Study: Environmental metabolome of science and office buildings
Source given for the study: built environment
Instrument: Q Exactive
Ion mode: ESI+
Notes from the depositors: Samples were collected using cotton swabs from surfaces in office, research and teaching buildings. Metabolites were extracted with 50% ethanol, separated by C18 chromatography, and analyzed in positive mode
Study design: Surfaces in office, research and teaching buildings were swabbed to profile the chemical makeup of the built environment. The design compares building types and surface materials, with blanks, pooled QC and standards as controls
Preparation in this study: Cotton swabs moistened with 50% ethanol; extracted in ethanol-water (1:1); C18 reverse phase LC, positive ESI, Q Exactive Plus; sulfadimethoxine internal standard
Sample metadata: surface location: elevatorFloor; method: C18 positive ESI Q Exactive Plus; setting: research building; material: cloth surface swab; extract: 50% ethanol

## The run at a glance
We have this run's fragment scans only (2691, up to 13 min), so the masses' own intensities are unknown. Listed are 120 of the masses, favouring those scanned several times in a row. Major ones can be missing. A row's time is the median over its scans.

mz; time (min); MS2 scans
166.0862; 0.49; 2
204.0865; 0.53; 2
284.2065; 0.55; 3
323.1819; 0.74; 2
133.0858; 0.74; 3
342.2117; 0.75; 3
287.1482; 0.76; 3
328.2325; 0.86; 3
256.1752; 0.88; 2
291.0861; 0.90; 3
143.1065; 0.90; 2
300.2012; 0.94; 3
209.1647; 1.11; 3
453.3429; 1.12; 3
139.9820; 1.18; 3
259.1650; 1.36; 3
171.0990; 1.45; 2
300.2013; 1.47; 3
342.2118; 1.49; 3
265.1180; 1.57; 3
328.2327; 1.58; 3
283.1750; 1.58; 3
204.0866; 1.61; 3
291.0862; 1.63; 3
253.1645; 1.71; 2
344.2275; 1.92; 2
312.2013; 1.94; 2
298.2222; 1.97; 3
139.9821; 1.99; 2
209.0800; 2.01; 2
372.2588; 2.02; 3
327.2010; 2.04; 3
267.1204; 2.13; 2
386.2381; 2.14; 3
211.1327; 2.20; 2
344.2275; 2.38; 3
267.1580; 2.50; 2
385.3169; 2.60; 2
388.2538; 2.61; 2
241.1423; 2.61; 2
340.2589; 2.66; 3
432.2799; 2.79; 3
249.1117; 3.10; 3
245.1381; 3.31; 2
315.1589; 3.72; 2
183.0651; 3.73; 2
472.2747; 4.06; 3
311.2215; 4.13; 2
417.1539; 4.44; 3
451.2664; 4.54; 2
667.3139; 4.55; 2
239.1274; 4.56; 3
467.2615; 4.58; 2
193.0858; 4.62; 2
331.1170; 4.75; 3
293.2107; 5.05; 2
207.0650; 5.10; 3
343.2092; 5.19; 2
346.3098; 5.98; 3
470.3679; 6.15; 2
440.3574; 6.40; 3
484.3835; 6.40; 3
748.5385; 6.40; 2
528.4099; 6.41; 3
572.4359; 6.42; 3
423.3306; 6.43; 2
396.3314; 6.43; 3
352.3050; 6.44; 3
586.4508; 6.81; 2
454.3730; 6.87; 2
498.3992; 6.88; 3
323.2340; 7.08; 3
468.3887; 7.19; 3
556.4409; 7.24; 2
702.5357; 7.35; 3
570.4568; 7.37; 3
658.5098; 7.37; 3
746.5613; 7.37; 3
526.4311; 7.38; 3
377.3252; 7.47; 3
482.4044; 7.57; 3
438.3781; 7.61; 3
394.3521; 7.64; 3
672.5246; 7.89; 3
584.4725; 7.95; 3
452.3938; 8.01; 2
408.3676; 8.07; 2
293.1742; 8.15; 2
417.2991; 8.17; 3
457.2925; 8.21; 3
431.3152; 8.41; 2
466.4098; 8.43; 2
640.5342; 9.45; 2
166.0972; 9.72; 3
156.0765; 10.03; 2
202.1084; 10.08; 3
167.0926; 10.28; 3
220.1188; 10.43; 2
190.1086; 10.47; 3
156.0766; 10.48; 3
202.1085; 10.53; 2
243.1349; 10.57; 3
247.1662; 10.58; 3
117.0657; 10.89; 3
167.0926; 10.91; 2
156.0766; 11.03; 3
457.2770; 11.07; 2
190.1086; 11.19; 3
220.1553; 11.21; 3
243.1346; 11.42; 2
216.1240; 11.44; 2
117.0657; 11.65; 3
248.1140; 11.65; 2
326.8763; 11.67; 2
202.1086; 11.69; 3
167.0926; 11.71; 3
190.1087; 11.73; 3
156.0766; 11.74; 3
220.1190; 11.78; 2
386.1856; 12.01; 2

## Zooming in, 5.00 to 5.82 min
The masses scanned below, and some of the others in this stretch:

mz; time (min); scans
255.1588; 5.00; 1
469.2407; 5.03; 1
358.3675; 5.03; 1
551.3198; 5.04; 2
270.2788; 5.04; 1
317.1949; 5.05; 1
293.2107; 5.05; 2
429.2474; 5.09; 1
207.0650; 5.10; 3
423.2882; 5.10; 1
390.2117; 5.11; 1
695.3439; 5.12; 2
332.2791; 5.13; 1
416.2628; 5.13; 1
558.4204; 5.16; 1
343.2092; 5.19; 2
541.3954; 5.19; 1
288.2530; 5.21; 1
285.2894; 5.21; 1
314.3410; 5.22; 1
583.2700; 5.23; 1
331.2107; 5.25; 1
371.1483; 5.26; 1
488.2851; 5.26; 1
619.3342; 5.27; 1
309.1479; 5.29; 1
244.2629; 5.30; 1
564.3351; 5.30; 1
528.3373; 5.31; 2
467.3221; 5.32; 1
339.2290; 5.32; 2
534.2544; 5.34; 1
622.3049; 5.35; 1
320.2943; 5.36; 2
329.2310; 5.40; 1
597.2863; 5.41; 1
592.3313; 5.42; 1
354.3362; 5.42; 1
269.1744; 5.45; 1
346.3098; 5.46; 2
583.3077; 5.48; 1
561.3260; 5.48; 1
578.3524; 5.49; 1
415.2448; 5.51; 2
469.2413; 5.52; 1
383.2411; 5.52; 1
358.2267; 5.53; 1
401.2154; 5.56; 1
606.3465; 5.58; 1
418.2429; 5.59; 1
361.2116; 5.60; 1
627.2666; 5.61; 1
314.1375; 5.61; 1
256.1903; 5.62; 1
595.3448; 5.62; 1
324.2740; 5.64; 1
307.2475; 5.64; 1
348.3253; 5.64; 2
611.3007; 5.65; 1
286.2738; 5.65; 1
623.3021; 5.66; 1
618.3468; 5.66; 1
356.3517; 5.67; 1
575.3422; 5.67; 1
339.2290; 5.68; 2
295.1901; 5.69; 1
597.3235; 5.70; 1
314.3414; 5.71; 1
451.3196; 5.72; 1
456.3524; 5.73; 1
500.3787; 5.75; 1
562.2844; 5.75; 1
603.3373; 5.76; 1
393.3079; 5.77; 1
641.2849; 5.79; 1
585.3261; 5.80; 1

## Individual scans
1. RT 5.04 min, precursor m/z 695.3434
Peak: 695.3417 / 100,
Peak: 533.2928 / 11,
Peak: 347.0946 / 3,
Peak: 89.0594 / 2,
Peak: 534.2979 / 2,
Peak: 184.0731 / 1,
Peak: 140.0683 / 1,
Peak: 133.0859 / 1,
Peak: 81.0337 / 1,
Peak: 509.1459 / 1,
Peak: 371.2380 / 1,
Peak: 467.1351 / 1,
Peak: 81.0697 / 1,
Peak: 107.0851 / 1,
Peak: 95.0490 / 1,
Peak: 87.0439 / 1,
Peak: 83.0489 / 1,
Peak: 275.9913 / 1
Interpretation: [M+Na]+ of C30H56O16; a weak lead is CCCCCCCCCCCCOC1OC(CO)C(OC2OC(CO)C(OC3OC(CO)C(O)C(O)C3O)C(O)C2O)C(O)C1O or something close to it. Another ion of the same compound would help confirm this.
Peak formulas, by exact mass: 81.0337 = C5H5O+; 81.0697 = C6H9+; 83.0489 = C5H7O+; 87.0439 = C4H7O2+; 89.0594 = C4H9O2+; 95.0490 = C6H7O+; 107.0851 = C8H11+; 133.0859 = C6H13O3+; 347.0946 = C12H20NaO10+; 467.1351 = C16H28NaO14+; 509.1459 = C18H30NaO15+ loss of C12H26O; 533.2928 = C24H46NaO11+ loss of C6H10O5; 695.3417 = precursor

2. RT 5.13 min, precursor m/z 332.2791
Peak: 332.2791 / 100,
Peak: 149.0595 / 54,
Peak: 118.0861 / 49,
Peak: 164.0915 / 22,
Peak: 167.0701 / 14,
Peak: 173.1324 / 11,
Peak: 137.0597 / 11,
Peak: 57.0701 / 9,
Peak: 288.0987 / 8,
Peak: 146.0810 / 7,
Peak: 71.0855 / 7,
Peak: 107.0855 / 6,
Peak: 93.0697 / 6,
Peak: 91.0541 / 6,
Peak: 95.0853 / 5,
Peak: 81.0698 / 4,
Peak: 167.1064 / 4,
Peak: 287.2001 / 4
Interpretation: Ion formula probably C18H38NO4+.
Peak formulas, by exact mass: 57.0701 = C4H9+; 71.0855 = C5H11+; 81.0698 = C6H9+; 91.0541 = C7H7+; 93.0697 = C7H9+; 95.0853 = C7H11+; 107.0855 = C8H11+; 118.0861 = C5H12NO2+; 137.0597 = C8H9O2+; 146.0810 = C6H12NO3+ loss of C12H26O; 164.0915 = C6H14NO4+ loss of C12H24; 167.1064 = C10H15O2+; 173.1324 = C13H17+; 332.2791 = precursor

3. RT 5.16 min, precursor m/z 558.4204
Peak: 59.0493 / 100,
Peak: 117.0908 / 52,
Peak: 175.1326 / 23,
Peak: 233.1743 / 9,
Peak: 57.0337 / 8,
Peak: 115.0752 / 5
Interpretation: C27H56O10, seen as [M+NH4]+; assigned to PPG (9), CC(O)COC(C)COC(C)COC(C)COC(C)COC(C)COC(C)COC(C)COC(C)CO. Likely class: Organooxygen compounds.
Chance of each structure for C27H56O10 [M+NH4]+: 96% PPG (9), CC(O)COC(C)COC(C)COC(C)COC(C)COC(C)COC(C)COC(C)COC(C)CO; 4% other
Peak formulas, by exact mass: 57.0337 = C3H5O+; 59.0493 = C3H7O+; 115.0752 = C6H11O2+; 117.0908 = C6H13O2+; 175.1326 = C9H19O3+; 233.1743 = C12H25O4+

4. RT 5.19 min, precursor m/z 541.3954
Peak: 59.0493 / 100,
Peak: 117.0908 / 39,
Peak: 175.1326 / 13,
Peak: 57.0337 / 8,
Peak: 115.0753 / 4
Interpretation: Comes out with scan 3, and the two masses fit one molecule, C27H56O10, as [M+NH4]+ there and [M+H]+ here. [M+H]+, C27H56O10, CC(O)COC(C)COC(C)COC(C)COC(C)COC(C)COC(C)COC(C)COC(C)CO, PPG (9) [level 2]. Compound class: Organooxygen compounds.
Peak formulas, by exact mass: 57.0337 = C3H5O+; 59.0493 = C3H7O+; 115.0753 = C6H11O2+; 117.0908 = C6H13O2+; 175.1326 = C9H19O3+

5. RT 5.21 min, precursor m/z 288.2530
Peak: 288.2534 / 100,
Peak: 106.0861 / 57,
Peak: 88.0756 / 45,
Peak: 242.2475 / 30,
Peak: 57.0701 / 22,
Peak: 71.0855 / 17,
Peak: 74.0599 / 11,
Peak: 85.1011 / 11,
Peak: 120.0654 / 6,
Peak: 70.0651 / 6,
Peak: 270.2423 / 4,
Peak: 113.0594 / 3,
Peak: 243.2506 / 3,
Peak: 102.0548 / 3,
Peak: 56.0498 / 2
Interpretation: C16H33NO3, [M+H]+: Lauryl diethanolamide or an isomer (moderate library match). CCCCCCCCCCCC(=O)N(CCO)CCO The spectrum does not place double bonds or branches. Class: Fatty Acyls.
Peak formulas, by exact mass: 57.0701 = C4H9+; 70.0651 = C4H8N+; 71.0855 = C5H11+; 88.0756 = C4H10NO+; 106.0861 = C4H12NO2+ loss of C12H22O; 270.2423 = C16H32NO2+ loss of H2O; 288.2534 = precursor

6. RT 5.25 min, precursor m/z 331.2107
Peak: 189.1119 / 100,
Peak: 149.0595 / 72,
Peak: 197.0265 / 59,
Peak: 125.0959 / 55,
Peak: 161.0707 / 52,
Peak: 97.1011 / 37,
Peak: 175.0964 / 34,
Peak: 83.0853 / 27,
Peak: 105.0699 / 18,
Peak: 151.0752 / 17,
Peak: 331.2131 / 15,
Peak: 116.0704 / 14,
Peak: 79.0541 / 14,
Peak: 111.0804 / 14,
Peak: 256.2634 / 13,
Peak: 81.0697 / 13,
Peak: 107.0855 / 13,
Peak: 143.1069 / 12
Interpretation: Likely formula C17H30O6 ([M+H]+, ion C17H31O6+).
Peak formulas, by exact mass: 79.0541 = C6H7+; 81.0697 = C6H9+; 83.0853 = C6H11+; 97.1011 = C7H13+; 105.0699 = C8H9+; 107.0855 = C8H11+; 111.0804 = C7H11O+; 125.0959 = C8H13O+; 143.1069 = C8H15O2+ loss of C9H16O4; 149.0595 = C9H9O2+; 151.0752 = C9H11O2+; 175.0964 = C8H15O4+ loss of C9H16O2; 189.1119 = C9H17O4+ loss of C8H14O2; 331.2131 = precursor

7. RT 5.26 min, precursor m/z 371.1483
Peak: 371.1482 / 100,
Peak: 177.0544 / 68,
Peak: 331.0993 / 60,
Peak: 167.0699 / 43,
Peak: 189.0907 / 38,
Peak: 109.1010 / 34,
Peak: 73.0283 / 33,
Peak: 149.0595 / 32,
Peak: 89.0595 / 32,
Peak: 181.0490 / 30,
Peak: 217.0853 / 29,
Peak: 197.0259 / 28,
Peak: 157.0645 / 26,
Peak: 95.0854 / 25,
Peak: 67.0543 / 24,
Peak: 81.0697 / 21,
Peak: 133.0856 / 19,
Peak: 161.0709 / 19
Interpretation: Ion formula probably C21H23O6+.
Peak formulas, by exact mass: 67.0543 = C5H7+; 73.0283 = C3H5O2+; 81.0697 = C6H9+; 95.0854 = C7H11+; 109.1010 = C8H13+; 149.0595 = C9H9O2+; 157.0645 = C11H9O+; 167.0699 = C9H11O3+; 177.0544 = C10H9O3+ loss of C11H14O3; 181.0490 = C9H9O4+ loss of C12H14O2; 189.0907 = C12H13O2+ loss of C9H10O4; 217.0853 = C13H13O3+ loss of C8H10O3; 371.1482 = precursor

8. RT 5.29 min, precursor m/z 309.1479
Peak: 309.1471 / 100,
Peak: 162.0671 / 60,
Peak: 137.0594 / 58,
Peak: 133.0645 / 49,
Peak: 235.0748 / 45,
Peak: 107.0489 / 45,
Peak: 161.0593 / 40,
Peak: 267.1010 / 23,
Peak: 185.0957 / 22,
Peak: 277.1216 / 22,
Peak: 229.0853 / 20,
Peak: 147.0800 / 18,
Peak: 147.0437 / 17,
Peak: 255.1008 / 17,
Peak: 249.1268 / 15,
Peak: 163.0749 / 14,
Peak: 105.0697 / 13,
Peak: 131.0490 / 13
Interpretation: Ion formula C20H21O3+; adduct and structure open.
Peak formulas, by exact mass: 105.0697 = C8H9+; 107.0489 = C7H7O+; 131.0490 = C9H7O+ loss of C11H14O2; 133.0645 = C9H9O+ loss of C11H12O2; 137.0594 = C8H9O2+ loss of C12H12O; 147.0437 = C9H7O2+ loss of C11H14O; 147.0800 = C10H11O+ loss of C10H10O2; 161.0593 = C10H9O2+ loss of C10H12O; 162.0671 = C10H10O2+•; 163.0749 = C10H11O2+ loss of C10H10O; 185.0957 = C13H13O+ loss of C7H8O2; 229.0853 = C14H13O3+ loss of C6H8; 235.0748 = C16H11O2+ loss of C4H10O; 249.1268 = C18H17O+ loss of C2H4O2; 255.1008 = C16H15O3+ loss of C4H6; 267.1010 = C17H15O3+ loss of C3H6; 277.1216 = C19H17O2+ loss of CH4O; 309.1471 = precursor

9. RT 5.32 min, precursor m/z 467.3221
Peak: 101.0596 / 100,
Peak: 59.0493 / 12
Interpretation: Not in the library, but it fragments like PPG (7) (CC(O)COC(C)COC(C)COC(C)COC(C)COC(C)COC(C)CO) offset by +42.0106 = +C2H2O. Formula C23H46O9, [M+H]+. Treat the relationship as a lead only.
Peak formulas, by exact mass: 59.0493 = C3H7O+; 101.0596 = C5H9O2+

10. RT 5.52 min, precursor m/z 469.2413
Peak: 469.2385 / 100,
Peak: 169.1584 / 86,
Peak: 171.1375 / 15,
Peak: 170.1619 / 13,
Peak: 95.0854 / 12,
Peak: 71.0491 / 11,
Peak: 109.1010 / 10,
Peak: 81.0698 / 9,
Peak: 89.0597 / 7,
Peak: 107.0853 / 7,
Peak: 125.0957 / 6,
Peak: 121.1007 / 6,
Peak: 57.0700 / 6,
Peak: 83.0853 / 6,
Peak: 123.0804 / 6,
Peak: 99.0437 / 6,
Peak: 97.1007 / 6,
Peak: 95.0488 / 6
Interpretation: By mass alone: 171.1375 C10H19O2+, 169.1584 C11H21O+, 125.0957 C8H13O+, 123.0804 C8H11O+, 121.1007 C9H13+, 109.1010 C8H13+, 107.0853 C8H11+, 99.0437 C5H7O2+, 97.1007 C7H13+, 95.0854 C7H11+, 95.0488 C6H7O+, 89.0597 C4H9O2+, 83.0853 C6H11+, 81.0698 C6H9+, 71.0491 C4H7O+, 57.0700 C4H9+. Candidate ion formulas, none certain: C24H37O9+ 0.21. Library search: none.

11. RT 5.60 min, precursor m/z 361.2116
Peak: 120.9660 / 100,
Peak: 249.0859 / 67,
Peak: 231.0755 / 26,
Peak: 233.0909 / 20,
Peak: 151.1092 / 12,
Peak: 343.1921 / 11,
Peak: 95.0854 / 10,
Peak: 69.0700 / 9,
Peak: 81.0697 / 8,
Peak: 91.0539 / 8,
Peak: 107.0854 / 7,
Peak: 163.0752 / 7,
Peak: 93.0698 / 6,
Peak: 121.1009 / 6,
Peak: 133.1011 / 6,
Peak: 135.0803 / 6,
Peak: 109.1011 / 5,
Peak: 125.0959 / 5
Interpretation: By mass alone: 135.0803 C9H11O+, 133.1011 C10H13+, 125.0959 C8H13O+, 121.1009 C9H13+, 109.1011 C8H13+, 107.0854 C8H11+, 95.0854 C7H11+, 93.0698 C7H9+, 91.0539 C7H7+, 81.0697 C6H9+, 69.0700 C5H9+. Formula: undetermined. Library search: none.

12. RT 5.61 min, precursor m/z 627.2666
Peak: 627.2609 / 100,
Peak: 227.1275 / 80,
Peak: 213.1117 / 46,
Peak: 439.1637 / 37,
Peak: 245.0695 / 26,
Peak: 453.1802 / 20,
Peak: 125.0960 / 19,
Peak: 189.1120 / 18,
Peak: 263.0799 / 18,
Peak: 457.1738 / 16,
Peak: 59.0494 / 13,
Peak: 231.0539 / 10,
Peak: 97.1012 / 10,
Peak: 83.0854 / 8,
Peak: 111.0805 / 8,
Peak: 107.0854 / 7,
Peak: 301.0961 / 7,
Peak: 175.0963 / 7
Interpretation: By mass alone: 125.0960 C8H13O+, 111.0805 C7H11O+, 107.0854 C8H11+, 97.1012 C7H13+, 83.0854 C6H11+, 59.0494 C3H7O+. Formula: undetermined. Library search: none.

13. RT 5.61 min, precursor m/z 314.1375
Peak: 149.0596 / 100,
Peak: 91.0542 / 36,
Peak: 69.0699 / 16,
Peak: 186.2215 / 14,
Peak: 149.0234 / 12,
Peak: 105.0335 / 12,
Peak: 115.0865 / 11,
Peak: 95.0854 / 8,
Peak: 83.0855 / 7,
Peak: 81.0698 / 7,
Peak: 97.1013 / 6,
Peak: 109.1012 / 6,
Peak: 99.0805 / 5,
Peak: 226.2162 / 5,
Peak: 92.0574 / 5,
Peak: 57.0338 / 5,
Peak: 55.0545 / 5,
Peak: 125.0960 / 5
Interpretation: Ion formula probably C18H20NO4+.
Peak formulas, by exact mass: 55.0545 = C4H7+; 57.0338 = C3H5O+; 69.0699 = C5H9+; 81.0698 = C6H9+; 83.0855 = C6H11+; 91.0542 = C7H7+; 95.0854 = C7H11+; 97.1013 = C7H13+; 99.0805 = C6H11O+; 105.0335 = C7H5O+; 109.1012 = C8H13+; 125.0960 = C8H13O+ loss of C10H7NO3; 149.0234 = C8H5O3+ loss of C10H15NO; 149.0596 = C9H9O2+ loss of C9H11NO2

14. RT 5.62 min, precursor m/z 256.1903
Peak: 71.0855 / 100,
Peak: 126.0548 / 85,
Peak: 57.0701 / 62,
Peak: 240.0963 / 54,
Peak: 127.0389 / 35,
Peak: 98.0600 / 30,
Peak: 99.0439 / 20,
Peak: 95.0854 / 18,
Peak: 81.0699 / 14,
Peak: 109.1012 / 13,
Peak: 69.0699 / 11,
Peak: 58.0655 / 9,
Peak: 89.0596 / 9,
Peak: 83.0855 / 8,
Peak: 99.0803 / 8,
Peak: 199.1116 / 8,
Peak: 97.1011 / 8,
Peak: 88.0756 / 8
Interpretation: Likely formula C14H25NO3 ([M+H]+, ion C14H26NO3+).
Peak formulas, by exact mass: 57.0701 = C4H9+ loss of C10H17NO3; 58.0655 = C3H8N+ loss of C11H18O3; 69.0699 = C5H9+ loss of C9H17NO3; 71.0855 = C5H11+ loss of C9H15NO3; 81.0699 = C6H9+ loss of C8H17NO3; 83.0855 = C6H11+ loss of C8H15NO3; 88.0756 = C4H10NO+ loss of C10H16O2; 95.0854 = C7H11+ loss of C7H15NO3; 97.1011 = C7H13+ loss of C7H13NO3; 98.0600 = C5H8NO+ loss of C9H18O2; 99.0439 = C5H7O2+ loss of C9H19NO; 99.0803 = C6H11O+ loss of C8H15NO2; 109.1012 = C8H13+ loss of C6H13NO3; 126.0548 = C6H8NO2+ loss of C8H18O; 127.0389 = C6H7O3+ loss of C8H19N

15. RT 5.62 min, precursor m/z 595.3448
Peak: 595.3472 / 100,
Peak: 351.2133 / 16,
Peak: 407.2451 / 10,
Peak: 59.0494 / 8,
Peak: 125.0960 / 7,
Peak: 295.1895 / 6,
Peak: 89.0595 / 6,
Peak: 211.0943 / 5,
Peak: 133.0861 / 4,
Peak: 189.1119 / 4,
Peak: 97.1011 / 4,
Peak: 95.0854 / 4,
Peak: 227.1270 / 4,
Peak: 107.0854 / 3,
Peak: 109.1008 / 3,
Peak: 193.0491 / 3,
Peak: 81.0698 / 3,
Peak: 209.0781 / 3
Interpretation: Ion formula probably C30H52NaO10+. Another ion of the same compound would help confirm this.
Peak formulas, by exact mass: 59.0494 = C3H7O+; 81.0698 = C6H9+; 89.0595 = C4H9O2+; 95.0854 = C7H11+; 97.1011 = C7H13+; 107.0854 = C8H11+; 109.1008 = C8H13+; 125.0960 = C8H13O+; 133.0861 = C6H13O3+; 189.1119 = C9H17O4+; 193.0491 = C10H9O4+; 209.0781 = C9H14NaO4+; 211.0943 = C9H16NaO4+; 227.1270 = C12H19O4+; 295.1895 = C17H27O4+; 351.2133 = C18H32NaO5+; 595.3472 = precursor

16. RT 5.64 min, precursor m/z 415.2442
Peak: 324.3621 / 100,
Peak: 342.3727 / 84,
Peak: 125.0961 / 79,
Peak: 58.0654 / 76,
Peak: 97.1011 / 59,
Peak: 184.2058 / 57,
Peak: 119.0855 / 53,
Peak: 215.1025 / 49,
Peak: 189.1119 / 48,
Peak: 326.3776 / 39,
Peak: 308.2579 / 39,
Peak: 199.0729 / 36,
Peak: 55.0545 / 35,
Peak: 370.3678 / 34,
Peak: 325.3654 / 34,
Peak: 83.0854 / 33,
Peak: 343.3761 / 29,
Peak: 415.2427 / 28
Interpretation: Ion formula C18H40O8P+; adduct and structure open. A better scan would help confirm this.

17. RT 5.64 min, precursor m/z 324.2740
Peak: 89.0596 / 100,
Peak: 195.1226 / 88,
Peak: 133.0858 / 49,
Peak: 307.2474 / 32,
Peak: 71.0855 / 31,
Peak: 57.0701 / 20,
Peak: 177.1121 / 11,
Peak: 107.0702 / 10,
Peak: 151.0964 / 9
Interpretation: Tentatively CCCCCCCCOCCOCCOCCOCCO (C16H34O5, [M+NH4]+). Likely class: Organooxygen compounds.
Chance of each structure for C16H34O5 [M+NH4]+: 65% CCCCCCCCOCCOCCOCCOCCO; 35% other
Peak formulas, by exact mass: 57.0701 = C4H9+; 71.0855 = C5H11+; 89.0596 = C4H9O2+; 107.0702 = C4H11O3+; 133.0858 = C6H13O3+; 151.0964 = C6H15O4+ loss of C10H23NO; 177.1121 = C8H17O4+; 195.1226 = C8H19O5+ loss of C8H19N; 307.2474 = C16H35O5+ loss of NH3

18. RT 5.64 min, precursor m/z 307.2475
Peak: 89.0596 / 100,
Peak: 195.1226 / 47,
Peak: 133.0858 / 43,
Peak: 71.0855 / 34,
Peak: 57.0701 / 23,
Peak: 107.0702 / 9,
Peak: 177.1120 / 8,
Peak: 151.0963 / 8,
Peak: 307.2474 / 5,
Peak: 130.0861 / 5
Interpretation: Comes out with scan 17, and together they fit one molecule, C16H34O5, as [M+NH4]+ there and [M+H]+ here. [M+H]+ of C16H34O5, probably CCCCCCCCOCCOCCOCCOCCO. Likely class: Organooxygen compounds.
Chance of each structure for C16H34O5 [M+H]+: 82% CCCCCCCCOCCOCCOCCOCCO; 18% other
Peak formulas, by exact mass: 57.0701 = C4H9+ (piece *CCCC); 71.0855 = C5H11+ (piece *CCCCC); 89.0596 = C4H9O2+ (piece *CCOCCO); 107.0702 = C4H11O3+ (piece *OCCOCCO); 133.0858 = C6H13O3+ (piece *CCOCCOCCO); 151.0963 = C6H15O4+ (piece *OCCOCCOCCO); 177.1120 = C8H17O4+ (piece *CCOCCOCCOCCO); 195.1226 = C8H19O5+ (piece *OCCOCCOCCOCCO); 307.2474 = precursor

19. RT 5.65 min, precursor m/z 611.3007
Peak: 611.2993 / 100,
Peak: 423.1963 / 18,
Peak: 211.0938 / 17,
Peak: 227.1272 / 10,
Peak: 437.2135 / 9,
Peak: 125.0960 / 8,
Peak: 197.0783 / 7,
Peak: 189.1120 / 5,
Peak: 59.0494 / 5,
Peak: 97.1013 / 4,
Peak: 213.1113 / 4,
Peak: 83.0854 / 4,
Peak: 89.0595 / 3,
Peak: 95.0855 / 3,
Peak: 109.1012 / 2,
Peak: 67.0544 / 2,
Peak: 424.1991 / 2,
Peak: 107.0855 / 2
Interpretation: By mass alone: 125.0960 C8H13O+, 109.1012 C8H13+, 107.0855 C8H11+, 97.1013 C7H13+, 95.0855 C7H11+, 89.0595 C4H9O2+, 83.0854 C6H11+, 67.0544 C5H7+, 59.0494 C3H7O+. Commonly read as 89.0595 (polyethylene glycol unit), though other structures fit. Formula: undetermined. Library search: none.

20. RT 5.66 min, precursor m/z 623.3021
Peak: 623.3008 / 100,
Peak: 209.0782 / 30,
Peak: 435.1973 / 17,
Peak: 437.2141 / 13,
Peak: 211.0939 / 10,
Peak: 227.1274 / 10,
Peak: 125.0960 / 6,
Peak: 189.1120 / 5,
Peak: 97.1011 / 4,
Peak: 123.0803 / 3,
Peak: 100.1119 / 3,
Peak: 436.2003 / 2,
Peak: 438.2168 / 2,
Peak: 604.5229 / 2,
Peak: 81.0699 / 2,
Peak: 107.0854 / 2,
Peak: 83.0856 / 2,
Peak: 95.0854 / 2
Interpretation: Ion formula probably C30H48NaO12+.
Peak formulas, by exact mass: 81.0699 = C6H9+; 83.0856 = C6H11+; 95.0854 = C7H11+; 97.1011 = C7H13+; 107.0854 = C8H11+; 123.0803 = C8H11O+; 125.0960 = C8H13O+; 189.1120 = C9H17O4+; 209.0782 = C9H14NaO4+; 211.0939 = C9H16NaO4+; 227.1274 = C12H19O4+; 435.1973 = C21H32NaO8+ loss of C9H16O4; 437.2141 = C21H34NaO8+ loss of C9H14O4; 623.3008 = precursor

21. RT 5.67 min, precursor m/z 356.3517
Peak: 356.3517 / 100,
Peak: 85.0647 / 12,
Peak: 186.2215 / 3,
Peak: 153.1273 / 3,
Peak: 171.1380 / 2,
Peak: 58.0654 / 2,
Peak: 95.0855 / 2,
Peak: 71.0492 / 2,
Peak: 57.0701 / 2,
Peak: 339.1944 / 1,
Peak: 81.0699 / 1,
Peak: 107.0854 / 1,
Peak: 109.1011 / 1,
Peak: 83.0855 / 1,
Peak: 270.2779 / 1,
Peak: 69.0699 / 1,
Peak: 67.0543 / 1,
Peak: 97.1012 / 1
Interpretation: Ion formula probably C22H46NO2+.
Peak formulas, by exact mass: 57.0701 = C4H9+; 58.0654 = C3H8N+; 67.0543 = C5H7+; 69.0699 = C5H9+; 71.0492 = C4H7O+; 81.0699 = C6H9+; 83.0855 = C6H11+; 85.0647 = C5H9O+; 95.0855 = C7H11+; 97.1012 = C7H13+; 107.0854 = C8H11+; 109.1011 = C8H13+; 153.1273 = C10H17O+; 171.1380 = C10H19O2+ loss of C12H27N; 186.2215 = C12H28N+ loss of C10H18O2; 270.2779 = C17H36NO+ loss of C5H10O; 356.3517 = precursor

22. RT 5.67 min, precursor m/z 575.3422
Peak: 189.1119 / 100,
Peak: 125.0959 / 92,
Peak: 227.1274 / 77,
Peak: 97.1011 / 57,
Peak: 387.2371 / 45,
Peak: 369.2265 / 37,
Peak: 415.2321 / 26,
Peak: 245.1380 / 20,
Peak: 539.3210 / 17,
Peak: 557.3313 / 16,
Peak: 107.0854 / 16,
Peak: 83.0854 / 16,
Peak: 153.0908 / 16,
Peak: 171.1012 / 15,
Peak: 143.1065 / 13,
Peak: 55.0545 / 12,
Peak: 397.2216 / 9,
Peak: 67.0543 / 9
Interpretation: Ion formula probably C29H51O11+.
Peak formulas, by exact mass: 55.0545 = C4H7+; 67.0543 = C5H7+; 83.0854 = C6H11+; 97.1011 = C7H13+; 107.0854 = C8H11+; 125.0959 = C8H13O+; 143.1065 = C8H15O2+; 153.0908 = C9H13O2+; 171.1012 = C9H15O3+; 189.1119 = C9H17O4+; 227.1274 = C12H19O4+; 245.1380 = C12H21O5+; 369.2265 = C20H33O6+; 387.2371 = C20H35O7+ loss of C9H16O4; 397.2216 = C21H33O7+ loss of C8H18O4; 415.2321 = C21H35O8+ loss of C8H16O3; 539.3210 = C29H47O9+ loss of 2 H2O; 557.3313 = C29H49O10+ loss of H2O

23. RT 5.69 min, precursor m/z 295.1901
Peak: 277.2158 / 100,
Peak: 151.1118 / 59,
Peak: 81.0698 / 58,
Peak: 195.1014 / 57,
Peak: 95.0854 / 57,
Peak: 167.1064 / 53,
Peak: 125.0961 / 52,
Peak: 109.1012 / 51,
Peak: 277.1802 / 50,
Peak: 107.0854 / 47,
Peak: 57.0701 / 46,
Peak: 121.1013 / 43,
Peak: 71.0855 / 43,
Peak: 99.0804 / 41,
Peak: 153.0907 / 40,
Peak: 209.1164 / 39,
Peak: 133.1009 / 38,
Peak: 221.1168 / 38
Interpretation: Ion formula C17H27O4+; adduct and structure open.
Peak formulas, by exact mass: 57.0701 = C4H9+; 71.0855 = C5H11+; 81.0698 = C6H9+; 95.0854 = C7H11+; 99.0804 = C6H11O+ loss of C11H16O3; 107.0854 = C8H11+ loss of C9H16O4; 109.1012 = C8H13+ loss of C9H14O4; 121.1013 = C9H13+ loss of C8H14O4; 125.0961 = C8H13O+ loss of C9H14O3; 133.1009 = C10H13+ loss of C7H14O4; 151.1118 = C10H15O+ loss of C7H12O3; 153.0907 = C9H13O2+ loss of C8H14O2; 167.1064 = C10H15O2+ loss of C7H12O2; 195.1014 = C11H15O3+ loss of C6H12O; 209.1164 = C12H17O3+ loss of C5H10O; 221.1168 = C13H17O3+ loss of C4H10O; 277.1802 = C17H25O3+ loss of H2O

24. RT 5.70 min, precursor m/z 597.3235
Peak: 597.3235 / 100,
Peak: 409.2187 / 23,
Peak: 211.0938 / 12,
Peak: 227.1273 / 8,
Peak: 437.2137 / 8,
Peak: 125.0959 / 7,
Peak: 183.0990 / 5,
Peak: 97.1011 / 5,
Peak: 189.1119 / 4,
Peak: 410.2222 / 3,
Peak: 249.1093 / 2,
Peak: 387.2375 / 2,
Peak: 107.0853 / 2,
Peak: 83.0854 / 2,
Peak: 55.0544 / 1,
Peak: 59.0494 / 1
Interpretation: Ion formula probably C29H50NaO11+.
Peak formulas, by exact mass: 55.0544 = C4H7+; 59.0494 = C3H7O+; 83.0854 = C6H11+; 97.1011 = C7H13+; 107.0853 = C8H11+; 125.0959 = C8H13O+; 183.0990 = C8H16NaO3+; 189.1119 = C9H17O4+; 211.0938 = C9H16NaO4+; 227.1273 = C12H19O4+; 249.1093 = C12H18NaO4+; 387.2375 = C20H35O7+; 409.2187 = C20H34NaO7+ loss of C9H16O4; 437.2137 = C21H34NaO8+ loss of C8H16O3; 597.3235 = precursor

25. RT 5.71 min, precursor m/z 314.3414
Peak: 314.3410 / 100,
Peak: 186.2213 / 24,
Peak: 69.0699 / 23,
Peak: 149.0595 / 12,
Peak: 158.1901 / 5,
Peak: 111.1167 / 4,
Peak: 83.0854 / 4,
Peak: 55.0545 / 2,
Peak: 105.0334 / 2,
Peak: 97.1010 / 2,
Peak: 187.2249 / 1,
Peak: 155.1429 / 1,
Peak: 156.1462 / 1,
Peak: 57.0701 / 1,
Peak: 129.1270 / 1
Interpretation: Ion formula probably C20H44NO+.
Peak formulas, by exact mass: 55.0545 = C4H7+; 57.0701 = C4H9+; 69.0699 = C5H9+; 83.0854 = C6H11+; 97.1010 = C7H13+; 111.1167 = C8H15+; 129.1270 = C8H17O+ loss of C12H27N; 155.1429 = C10H19O+; 158.1901 = C10H24N+ loss of C10H20O; 186.2213 = C12H28N+ loss of C8H16O; 314.3410 = precursor

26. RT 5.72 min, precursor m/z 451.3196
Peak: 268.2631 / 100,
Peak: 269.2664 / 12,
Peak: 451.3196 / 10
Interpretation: [M+H]+ of C22H46N2O5S; a weak lead is CCCCCCCCCCCCCC(=O)NCCC[N+](C)(C)CC(O)CS(=O)(=O)[O-] or something close to it.
Peak formulas, by exact mass: 268.2631 = C17H34NO+ loss of C5H13NO4S; 451.3196 = precursor

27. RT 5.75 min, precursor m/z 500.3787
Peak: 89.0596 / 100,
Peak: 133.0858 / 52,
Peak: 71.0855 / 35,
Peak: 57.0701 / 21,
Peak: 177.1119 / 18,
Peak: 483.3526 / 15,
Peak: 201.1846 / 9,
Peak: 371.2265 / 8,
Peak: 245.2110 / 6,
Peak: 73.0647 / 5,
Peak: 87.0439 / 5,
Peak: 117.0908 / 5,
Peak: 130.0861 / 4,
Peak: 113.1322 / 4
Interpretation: Tentatively CCCCCCCCOCCOCCOCCOCCOCCOCCOCCOCCO (C24H50O9, [M+NH4]+). Likely class: Organooxygen compounds.
Chance of each structure for C24H50O9 [M+NH4]+: 65% CCCCCCCCOCCOCCOCCOCCOCCOCCOCCOCCO; 35% other
Peak formulas, by exact mass: 57.0701 = C4H9+; 71.0855 = C5H11+; 73.0647 = C4H9O+; 87.0439 = C4H7O2+; 89.0596 = C4H9O2+; 113.1322 = C8H17+; 117.0908 = C6H13O2+; 133.0858 = C6H13O3+; 177.1119 = C8H17O4+; 201.1846 = C12H25O2+; 245.2110 = C14H29O3+; 371.2265 = C16H35O9+ loss of C8H19N; 483.3526 = C24H51O9+ loss of NH3

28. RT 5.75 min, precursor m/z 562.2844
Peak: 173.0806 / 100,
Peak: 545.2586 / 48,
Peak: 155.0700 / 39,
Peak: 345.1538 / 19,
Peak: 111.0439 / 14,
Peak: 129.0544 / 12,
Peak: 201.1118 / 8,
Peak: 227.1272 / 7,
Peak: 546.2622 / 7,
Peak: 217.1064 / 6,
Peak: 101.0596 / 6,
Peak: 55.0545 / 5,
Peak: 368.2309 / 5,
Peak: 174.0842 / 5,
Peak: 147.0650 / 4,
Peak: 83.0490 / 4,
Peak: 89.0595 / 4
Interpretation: Likely formula C26H40O12 ([M+NH4]+, ion C26H44NO12+).
Peak formulas, by exact mass: 55.0545 = C4H7+; 83.0490 = C5H7O+; 89.0595 = C4H9O2+; 101.0596 = C5H9O2+; 111.0439 = C6H7O2+; 129.0544 = C6H9O3+; 147.0650 = C6H11O4+; 155.0700 = C8H11O3+; 173.0806 = C8H13O4+; 201.1118 = C10H17O4+; 217.1064 = C10H17O5+; 227.1272 = C12H19O4+; 345.1538 = C16H25O8+; 545.2586 = C26H41O12+ loss of NH3

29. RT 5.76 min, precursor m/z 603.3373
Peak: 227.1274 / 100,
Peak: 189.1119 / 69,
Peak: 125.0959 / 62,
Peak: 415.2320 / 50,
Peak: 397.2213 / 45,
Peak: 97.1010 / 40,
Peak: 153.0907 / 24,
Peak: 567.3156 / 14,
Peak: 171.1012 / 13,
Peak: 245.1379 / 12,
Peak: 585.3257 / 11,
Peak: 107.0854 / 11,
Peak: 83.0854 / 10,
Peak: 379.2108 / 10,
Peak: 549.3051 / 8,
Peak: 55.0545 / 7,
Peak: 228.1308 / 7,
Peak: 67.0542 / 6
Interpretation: Ion formula probably C30H51O12+.
Peak formulas, by exact mass: 55.0545 = C4H7+; 67.0542 = C5H7+; 83.0854 = C6H11+; 97.1010 = C7H13+; 107.0854 = C8H11+; 125.0959 = C8H13O+; 153.0907 = C9H13O2+; 171.1012 = C9H15O3+; 189.1119 = C9H17O4+; 227.1274 = C12H19O4+; 245.1379 = C12H21O5+; 379.2108 = C21H31O6+; 397.2213 = C21H33O7+; 415.2320 = C21H35O8+ loss of C9H16O4; 549.3051 = C30H45O9+ loss of 3 H2O; 567.3156 = C30H47O10+ loss of 2 H2O; 585.3257 = C30H49O11+ loss of H2O

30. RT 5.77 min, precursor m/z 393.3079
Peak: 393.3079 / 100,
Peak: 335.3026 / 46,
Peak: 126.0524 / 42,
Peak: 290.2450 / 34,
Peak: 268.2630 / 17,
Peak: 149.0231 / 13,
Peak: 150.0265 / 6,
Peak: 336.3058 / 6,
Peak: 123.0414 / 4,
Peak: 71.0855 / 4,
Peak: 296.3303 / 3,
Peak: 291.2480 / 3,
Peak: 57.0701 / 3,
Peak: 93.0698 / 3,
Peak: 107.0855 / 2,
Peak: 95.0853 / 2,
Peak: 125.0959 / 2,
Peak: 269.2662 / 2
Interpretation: [M+Na]+ of C21H42N2O3; probably Myristamidopropyl betaine, CCCCCCCCCCCCCC(=O)NCCC[N+](C)(C)CC(=O)[O-] or a near isomer. Likely class: Carboxylic acids and derivatives.
Peak formulas, by exact mass: 57.0701 = C4H9+; 71.0855 = C5H11+; 93.0698 = C7H9+; 95.0853 = C7H11+; 107.0855 = C8H11+; 123.0414 = C5H8NaO2+; 125.0959 = C8H13O+; 126.0524 = C4H9NNaO2+; 268.2630 = C17H34NO+ loss of C4H8NNaO2; 290.2450 = C17H33NNaO+ loss of C4H9NO2; 296.3303 = C20H42N+ loss of CNNaO3; 335.3026 = C19H40N2NaO+ loss of C2H2O2; 393.3079 = precursor

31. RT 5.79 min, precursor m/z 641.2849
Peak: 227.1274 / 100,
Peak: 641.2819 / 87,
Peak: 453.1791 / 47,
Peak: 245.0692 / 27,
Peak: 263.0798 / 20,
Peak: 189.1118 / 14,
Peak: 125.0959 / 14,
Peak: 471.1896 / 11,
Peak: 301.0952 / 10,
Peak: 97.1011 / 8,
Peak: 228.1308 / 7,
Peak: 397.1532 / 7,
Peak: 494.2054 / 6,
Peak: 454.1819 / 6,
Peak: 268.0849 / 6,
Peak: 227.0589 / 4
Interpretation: By mass alone: 125.0959 C8H13O+, 97.1011 C7H13+. Formula: undetermined. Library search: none.

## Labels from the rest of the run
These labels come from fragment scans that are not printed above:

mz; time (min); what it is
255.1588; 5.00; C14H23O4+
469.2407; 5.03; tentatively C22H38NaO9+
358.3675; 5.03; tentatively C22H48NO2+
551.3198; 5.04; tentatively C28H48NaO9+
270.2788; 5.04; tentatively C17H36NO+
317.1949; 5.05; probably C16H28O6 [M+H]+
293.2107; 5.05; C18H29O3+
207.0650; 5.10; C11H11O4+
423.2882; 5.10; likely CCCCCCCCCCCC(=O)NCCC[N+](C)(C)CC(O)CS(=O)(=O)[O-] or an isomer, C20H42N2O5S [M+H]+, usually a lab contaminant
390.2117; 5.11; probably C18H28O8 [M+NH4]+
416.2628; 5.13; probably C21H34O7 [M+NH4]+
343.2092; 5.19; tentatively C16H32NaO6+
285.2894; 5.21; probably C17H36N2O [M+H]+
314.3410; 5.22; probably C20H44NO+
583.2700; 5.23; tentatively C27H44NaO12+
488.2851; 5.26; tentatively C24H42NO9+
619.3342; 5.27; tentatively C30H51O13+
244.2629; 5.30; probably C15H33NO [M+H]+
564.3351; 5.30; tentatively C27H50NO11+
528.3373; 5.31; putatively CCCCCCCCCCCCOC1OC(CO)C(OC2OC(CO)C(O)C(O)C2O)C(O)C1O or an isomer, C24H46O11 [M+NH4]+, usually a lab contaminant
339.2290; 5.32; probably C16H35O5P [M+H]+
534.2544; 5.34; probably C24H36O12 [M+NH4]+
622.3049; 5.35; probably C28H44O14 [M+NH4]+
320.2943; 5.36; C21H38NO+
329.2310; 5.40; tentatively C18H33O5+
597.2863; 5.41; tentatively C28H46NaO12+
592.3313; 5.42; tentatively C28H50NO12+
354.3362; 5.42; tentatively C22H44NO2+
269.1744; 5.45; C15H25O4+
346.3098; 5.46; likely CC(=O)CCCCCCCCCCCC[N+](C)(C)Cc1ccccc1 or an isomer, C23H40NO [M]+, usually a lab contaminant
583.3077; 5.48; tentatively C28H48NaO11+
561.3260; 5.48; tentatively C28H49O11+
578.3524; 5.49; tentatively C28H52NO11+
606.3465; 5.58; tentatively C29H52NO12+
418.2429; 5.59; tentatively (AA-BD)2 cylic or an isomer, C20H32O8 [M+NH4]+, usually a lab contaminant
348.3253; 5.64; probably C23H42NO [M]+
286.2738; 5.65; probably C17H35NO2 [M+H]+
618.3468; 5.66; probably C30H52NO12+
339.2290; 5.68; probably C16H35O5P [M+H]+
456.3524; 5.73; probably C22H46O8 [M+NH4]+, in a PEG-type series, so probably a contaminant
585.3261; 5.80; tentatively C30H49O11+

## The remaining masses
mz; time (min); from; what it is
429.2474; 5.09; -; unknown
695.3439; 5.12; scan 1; tentatively CCCCCCCCCCCCOC1OC(CO)C(OC2OC(CO)C(OC3OC(CO)C(O)C(O)C3O)C(O)C2O)C(O)C1O or an isomer, C30H56O16 [M+Na]+, usually a lab contaminant
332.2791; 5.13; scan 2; tentatively C18H38NO4+
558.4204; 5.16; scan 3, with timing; probably [M+NH4]+ of the molecule that gives 541.3954 (putatively PPG (9)), usually a lab contaminant
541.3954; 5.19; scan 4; putatively PPG (9), C27H56O10 [M+H]+, usually a lab contaminant
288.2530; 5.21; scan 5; tentatively Lauryl diethanolamide or an isomer, C16H33NO3 [M+H]+, usually a lab contaminant
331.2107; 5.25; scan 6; probably C17H30O6 [M+H]+
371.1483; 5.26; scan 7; tentatively C21H23O6+
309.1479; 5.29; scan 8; C20H21O3+
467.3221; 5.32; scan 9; probably C23H46O9 [M+H]+
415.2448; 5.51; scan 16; probably C18H40O8P+
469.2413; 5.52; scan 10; unknown
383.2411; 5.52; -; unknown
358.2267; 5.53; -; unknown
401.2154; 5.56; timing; probably [M+H]+ of the molecule that gives 418.2429 (tentatively (AA-BD)2 cylic or an isomer), usually a lab contaminant
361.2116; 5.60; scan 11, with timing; probably [M+Na]+ of the molecule that gives 339.2290 (C16H35O5P)
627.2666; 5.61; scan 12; unknown
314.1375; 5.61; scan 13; tentatively C18H20NO4+
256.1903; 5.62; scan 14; probably C14H25NO3 [M+H]+
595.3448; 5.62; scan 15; tentatively C30H52NaO10+
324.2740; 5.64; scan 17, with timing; probably [M+NH4]+ of the molecule that gives 307.2475 (likely CCCCCCCCOCCOCCOCCOCCO), usually a lab contaminant
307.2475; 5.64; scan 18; likely CCCCCCCCOCCOCCOCCOCCO, C16H34O5 [M+H]+, usually a lab contaminant
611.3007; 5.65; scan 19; unknown
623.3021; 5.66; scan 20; tentatively C30H48NaO12+
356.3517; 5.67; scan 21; tentatively C22H46NO2+
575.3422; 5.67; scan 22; tentatively C29H51O11+
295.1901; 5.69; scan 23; C17H27O4+
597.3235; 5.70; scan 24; tentatively C29H50NaO11+
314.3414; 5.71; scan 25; tentatively C20H44NO+
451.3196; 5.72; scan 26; tentatively CCCCCCCCCCCCCC(=O)NCCC[N+](C)(C)CC(O)CS(=O)(=O)[O-] or an isomer, C22H46N2O5S [M+H]+, usually a lab contaminant
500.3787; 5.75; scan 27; tentatively CCCCCCCCOCCOCCOCCOCCOCCOCCOCCOCCO, C24H50O9 [M+NH4]+, usually a lab contaminant
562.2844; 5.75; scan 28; probably C26H40O12 [M+NH4]+
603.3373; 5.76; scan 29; tentatively C30H51O12+
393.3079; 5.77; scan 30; likely Myristamidopropyl betaine or an isomer, C21H42N2O3 [M+Na]+, usually a lab contaminant
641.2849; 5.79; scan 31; unknown

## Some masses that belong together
- At 5.19 min, 2 masses probably come from one molecule, putatively PPG (9) (C27H56O10), usually a lab contaminant: 541.3954 [M+H]+ and 558.4204 [M+NH4]+.
- At 5.59 min, 2 masses probably come from one molecule, tentatively (AA-BD)2 cylic or an isomer (C20H32O8), usually a lab contaminant: 418.2429 [M+NH4]+ and 401.2154 [M+H]+.
- At 5.64 min, 2 masses probably come from one molecule, likely CCCCCCCCOCCOCCOCCOCCO (C16H34O5), usually a lab contaminant: 307.2475 [M+H]+ and 324.2740 [M+NH4]+.
- At 5.68 min, 2 masses probably come from one molecule, C16H35O5P: 339.2290 [M+H]+ and 361.2116 [M+Na]+.